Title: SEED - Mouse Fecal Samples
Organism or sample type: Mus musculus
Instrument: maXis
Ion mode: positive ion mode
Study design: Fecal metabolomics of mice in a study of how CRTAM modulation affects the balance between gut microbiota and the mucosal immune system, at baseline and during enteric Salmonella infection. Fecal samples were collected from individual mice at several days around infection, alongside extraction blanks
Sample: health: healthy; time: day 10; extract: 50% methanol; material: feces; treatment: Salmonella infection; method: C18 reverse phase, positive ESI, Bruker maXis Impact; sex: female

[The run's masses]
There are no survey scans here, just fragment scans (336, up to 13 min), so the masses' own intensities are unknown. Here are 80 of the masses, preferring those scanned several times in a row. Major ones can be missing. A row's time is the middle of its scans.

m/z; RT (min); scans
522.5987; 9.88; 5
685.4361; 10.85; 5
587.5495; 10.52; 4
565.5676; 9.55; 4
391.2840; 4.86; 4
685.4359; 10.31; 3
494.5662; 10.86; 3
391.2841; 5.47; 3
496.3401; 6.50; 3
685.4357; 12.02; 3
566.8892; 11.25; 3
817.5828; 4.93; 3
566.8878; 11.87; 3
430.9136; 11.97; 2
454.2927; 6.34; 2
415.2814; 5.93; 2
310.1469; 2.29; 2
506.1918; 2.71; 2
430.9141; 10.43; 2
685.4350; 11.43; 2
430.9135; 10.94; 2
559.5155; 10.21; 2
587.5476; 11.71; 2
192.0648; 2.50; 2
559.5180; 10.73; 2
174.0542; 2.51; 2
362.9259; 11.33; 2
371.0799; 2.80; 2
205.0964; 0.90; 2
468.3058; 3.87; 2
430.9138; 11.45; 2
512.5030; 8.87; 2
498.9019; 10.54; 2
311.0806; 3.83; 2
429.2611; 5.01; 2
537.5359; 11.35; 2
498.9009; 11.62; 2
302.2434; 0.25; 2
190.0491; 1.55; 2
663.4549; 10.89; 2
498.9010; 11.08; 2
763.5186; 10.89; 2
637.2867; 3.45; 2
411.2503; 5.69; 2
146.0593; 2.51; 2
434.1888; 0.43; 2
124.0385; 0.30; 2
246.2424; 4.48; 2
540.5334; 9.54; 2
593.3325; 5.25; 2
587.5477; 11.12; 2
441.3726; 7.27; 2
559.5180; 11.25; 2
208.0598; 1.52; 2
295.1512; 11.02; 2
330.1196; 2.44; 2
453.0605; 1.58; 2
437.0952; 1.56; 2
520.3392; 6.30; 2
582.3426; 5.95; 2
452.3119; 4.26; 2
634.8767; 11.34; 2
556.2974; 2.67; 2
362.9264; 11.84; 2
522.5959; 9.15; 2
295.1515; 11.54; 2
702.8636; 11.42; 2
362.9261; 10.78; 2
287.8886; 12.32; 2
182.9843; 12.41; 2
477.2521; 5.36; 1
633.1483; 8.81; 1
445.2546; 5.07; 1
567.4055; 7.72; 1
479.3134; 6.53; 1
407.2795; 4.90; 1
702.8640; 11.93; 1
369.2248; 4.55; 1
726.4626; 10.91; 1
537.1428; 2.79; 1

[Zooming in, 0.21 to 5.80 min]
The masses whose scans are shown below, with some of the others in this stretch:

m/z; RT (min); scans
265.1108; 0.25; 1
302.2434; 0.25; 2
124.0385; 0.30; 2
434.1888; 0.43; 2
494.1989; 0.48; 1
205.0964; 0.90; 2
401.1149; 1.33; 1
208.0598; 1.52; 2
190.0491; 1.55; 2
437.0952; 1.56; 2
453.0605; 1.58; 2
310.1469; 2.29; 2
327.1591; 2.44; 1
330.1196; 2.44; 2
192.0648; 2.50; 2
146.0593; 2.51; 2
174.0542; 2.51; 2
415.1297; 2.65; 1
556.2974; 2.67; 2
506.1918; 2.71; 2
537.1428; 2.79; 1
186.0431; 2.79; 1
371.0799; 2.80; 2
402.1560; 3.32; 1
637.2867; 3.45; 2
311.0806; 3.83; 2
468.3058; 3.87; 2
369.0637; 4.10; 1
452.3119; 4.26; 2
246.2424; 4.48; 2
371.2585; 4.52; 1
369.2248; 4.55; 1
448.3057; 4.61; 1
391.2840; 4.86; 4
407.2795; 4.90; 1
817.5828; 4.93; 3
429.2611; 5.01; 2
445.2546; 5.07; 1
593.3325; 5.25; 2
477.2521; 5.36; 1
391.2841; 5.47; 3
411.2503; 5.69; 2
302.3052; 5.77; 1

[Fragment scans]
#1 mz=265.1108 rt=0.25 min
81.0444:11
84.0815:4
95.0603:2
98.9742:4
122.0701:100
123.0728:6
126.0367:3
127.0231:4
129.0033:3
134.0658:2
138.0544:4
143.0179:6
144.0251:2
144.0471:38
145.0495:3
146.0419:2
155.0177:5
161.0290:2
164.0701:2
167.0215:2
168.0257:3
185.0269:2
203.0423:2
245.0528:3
Composition C12H17N4OS+; not identified further. Confidence 0.98. Class: Diazines. This scan alone may not settle the call.

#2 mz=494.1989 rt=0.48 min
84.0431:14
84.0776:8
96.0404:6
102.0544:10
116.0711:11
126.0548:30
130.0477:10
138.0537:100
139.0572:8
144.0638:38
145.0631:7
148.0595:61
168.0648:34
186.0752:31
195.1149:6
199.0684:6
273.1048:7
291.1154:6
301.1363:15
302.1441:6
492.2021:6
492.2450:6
[M+H]+ of C19H31N3O12; a weak lead is CC(=O)NC1C(O)OC(CO)C(O)C1OC(C)C(=O)NC(C)C(=O)NC(CCC(=O)O)C(=O)O or something close to it. Confidence 0.58.

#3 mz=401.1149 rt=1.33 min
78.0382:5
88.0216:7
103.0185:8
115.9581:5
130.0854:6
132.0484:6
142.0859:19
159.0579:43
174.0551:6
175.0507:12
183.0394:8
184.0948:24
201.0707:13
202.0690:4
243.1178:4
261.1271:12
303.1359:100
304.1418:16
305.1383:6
Tentatively S-acetylphosphopantotheine, CC(=O)SCCNC(=O)CCNC(=O)C(O)C(C)(C)COP(=O)(O)O (C13H25N2O8PS, [M+H]+). Confidence 0.69. Class: Carboxylic acids and derivatives.
Chance of each structure for C13H25N2O8PS [M+H]+: S-acetylphosphopantotheine, CC(=O)SCCNC(=O)CCNC(=O)C(O)C(C)(C)COP(=O)(O)O, p=69%; not listed, p=31%

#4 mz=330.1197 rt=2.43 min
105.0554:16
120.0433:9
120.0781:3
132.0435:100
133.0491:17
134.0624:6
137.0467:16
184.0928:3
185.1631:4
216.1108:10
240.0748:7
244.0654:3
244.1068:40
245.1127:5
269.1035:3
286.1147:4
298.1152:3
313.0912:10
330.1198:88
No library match. Candidate ion formulas, none certain: C11H22N3NaO5P+ 0.14.

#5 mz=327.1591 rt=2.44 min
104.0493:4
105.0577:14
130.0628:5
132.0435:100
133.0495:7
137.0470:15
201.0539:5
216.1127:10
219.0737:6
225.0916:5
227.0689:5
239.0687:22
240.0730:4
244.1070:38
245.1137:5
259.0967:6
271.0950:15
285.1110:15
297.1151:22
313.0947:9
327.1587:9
Ion formula probably C20H23O4+. Much of the strong signal is not assigned to this ion.

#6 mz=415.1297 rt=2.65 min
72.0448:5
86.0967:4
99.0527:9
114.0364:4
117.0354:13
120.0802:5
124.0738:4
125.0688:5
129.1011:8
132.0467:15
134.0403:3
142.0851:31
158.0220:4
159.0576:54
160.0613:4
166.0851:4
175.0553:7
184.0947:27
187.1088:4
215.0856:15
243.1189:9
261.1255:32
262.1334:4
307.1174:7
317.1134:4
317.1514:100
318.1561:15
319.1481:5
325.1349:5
Likely CCC(=O)SCCNC(=O)CCNC(=O)C(O)C(C)(C)COP(=O)(O)O (C14H27N2O8PS, [M+H]+). Confidence 0.73.
Chance of each structure for C14H27N2O8PS [M+H]+: CCC(=O)SCCNC(=O)CCNC(=O)C(O)C(C)(C)COP(=O)(O)O, p=73%; not listed, p=27%

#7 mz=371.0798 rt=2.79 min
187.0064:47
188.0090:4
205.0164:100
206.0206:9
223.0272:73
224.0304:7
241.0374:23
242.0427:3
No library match. Candidate ion formulas, none certain: C17H15N4O4S+ 0.36.

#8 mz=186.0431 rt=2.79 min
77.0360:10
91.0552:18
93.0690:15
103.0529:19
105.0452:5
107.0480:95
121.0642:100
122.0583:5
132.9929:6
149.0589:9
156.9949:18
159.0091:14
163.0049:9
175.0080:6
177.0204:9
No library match. No formula scored well.

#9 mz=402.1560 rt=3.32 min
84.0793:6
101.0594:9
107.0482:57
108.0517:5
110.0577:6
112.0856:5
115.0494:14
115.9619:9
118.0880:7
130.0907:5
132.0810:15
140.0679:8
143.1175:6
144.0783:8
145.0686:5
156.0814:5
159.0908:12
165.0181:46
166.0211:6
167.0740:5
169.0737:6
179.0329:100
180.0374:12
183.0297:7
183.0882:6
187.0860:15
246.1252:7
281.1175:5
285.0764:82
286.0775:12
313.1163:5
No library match. No formula scored well. Small ions: 159.0908 C10H11N2+, 143.1175 C7H15N2O+, 115.0494 C4H7N2O2+, 101.0594 C5H9O2+.

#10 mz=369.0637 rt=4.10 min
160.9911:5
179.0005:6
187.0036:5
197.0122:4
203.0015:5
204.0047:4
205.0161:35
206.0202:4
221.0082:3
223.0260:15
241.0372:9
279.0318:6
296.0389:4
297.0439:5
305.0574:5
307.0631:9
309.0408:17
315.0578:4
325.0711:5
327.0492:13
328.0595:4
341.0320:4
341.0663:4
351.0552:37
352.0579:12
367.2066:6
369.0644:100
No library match. No formula scored well. Neutral losses: CO to 341.0663, C2H4 to 341.0320, CO2 to 325.0711, C2H4O2 to 309.0408.

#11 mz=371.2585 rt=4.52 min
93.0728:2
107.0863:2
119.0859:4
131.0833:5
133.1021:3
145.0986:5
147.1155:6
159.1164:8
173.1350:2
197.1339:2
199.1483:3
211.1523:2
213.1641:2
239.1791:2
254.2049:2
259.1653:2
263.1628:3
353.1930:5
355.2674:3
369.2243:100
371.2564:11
Composition C24H35O3+; not identified further. This scan alone may not settle the call. Much of the strong signal is not assigned to this ion.

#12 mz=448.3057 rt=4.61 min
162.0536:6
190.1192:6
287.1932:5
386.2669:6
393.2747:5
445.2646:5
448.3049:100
Ion formula probably C26H42NO5+. Confidence 0.70.

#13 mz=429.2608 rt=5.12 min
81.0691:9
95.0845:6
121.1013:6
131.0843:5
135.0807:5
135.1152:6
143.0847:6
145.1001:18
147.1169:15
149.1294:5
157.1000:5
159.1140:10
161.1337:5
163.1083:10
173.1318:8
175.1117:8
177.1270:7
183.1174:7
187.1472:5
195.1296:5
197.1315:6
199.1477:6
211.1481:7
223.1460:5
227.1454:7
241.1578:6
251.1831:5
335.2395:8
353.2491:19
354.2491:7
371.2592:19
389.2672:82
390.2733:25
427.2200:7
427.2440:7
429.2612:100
[M+Na]+ of C24H38O5; a weak lead is CC(CCC(=O)O)C1CCC2C3C(=O)C(O)C4CC(O)CCC4(C)C3CCC12C or something close to it. Confidence 0.54.

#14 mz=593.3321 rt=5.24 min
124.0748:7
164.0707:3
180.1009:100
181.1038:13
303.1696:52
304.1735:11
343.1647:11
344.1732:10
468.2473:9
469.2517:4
Tentatively Urobilinogen, CCC1=C(C)C(Cc2[nH]c(Cc3[nH]c(CC4NC(=O)C(C)=C4CC)c(C)c3CCC(=O)O)c(CCC(=O)O)c2C)NC1=O (C33H44N4O6, [M+H]+). Confidence 0.65.
Chance of each structure for C33H44N4O6 [M+H]+: Urobilinogen, CCC1=C(C)C(Cc2[nH]c(Cc3[nH]c(CC4NC(=O)C(C)=C4CC)c(C)c3CCC(=O)O)c(CCC(=O)O)c2C)NC1=O, p=65%; CCC1=C(C)C(Cc2[nH]c(Cc3[nH]c(CC4NC(=O)C(CC)=C4C)c(C)c3CCC(=O)O)c(CCC(=O)O)c2C)NC1=O, p=6%; not listed, p=29%

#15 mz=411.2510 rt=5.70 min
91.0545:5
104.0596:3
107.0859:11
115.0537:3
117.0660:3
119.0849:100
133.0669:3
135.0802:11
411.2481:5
Ion formula probably C24H36NaO4+. This scan alone may not settle the call. Confidence 0.77.

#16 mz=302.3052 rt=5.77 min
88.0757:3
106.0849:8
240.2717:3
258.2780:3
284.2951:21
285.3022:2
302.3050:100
Composition C18H40NO2+; not identified further.

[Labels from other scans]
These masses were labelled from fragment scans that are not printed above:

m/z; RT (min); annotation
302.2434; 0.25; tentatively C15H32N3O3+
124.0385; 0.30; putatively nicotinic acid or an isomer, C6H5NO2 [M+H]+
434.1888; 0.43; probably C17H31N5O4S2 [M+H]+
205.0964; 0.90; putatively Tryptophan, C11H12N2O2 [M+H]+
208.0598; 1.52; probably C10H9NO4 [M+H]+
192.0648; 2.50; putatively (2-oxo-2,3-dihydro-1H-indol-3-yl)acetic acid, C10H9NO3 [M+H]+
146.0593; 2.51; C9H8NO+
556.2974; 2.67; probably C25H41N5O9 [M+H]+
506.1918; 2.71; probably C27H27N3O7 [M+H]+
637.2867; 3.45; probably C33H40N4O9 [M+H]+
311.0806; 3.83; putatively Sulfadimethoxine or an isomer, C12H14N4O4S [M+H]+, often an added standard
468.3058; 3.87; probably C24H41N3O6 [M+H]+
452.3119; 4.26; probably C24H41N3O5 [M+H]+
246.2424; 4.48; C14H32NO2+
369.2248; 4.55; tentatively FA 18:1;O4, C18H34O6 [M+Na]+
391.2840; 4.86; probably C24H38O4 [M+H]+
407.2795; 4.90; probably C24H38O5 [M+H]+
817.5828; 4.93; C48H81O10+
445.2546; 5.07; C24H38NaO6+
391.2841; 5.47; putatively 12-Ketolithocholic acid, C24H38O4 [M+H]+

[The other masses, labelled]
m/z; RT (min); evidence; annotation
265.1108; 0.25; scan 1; probably C12H17N4OS+
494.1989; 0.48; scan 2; tentatively CC(=O)NC1C(O)OC(CO)C(O)C1OC(C)C(=O)NC(C)C(=O)NC(CCC(=O)O)C(=O)O or an isomer, C19H31N3O12 [M+H]+
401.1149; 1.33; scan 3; tentatively S-acetylphosphopantotheine, C13H25N2O8PS [M+H]+
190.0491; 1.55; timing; probably [M+H-H2O]+ of the molecule that gives 208.0598 (C10H9NO4)
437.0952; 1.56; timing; probably [2M+Na]+ of the molecule that gives 208.0598 (C10H9NO4)
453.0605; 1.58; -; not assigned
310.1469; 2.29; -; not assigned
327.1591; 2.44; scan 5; tentatively C20H23O4+ (the spectrum may be mixed)
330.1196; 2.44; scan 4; not assigned
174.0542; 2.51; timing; probably [M+H-H2O]+ of the molecule that gives 192.0648 (putatively (2-oxo-2,3-dihydro-1H-indol-3-yl)acetic acid)
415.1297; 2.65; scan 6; likely CCC(=O)SCCNC(=O)CCNC(=O)C(O)C(C)(C)COP(=O)(O)O, C14H27N2O8PS [M+H]+
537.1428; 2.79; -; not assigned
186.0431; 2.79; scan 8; not assigned
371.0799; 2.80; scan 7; not assigned
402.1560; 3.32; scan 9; not assigned
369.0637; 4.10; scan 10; not assigned
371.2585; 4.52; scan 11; probably C24H35O3+ (the spectrum may be mixed)
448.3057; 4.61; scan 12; tentatively C26H42NO5+
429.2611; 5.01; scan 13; tentatively CC(CCC(=O)O)C1CCC2C3C(=O)C(O)C4CC(O)CCC4(C)C3CCC12C or an isomer, C24H38O5 [M+Na]+
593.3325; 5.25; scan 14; tentatively Urobilinogen, C33H44N4O6 [M+H]+
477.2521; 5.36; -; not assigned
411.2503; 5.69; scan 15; tentatively C24H36NaO4+
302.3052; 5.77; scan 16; probably C18H40NO2+

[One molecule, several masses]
- At 1.52 min, 3 masses probably come from one molecule, C10H9NO4: 208.0598 [M+H]+, 190.0491 [M+H-H2O]+ and 437.0952 [2M+Na]+.
- At 2.50 min, 2 masses probably come from one molecule, putatively (2-oxo-2,3-dihydro-1H-indol-3-yl)acetic acid (C10H9NO3): 192.0648 [M+H]+ and 174.0542 [M+H-H2O]+.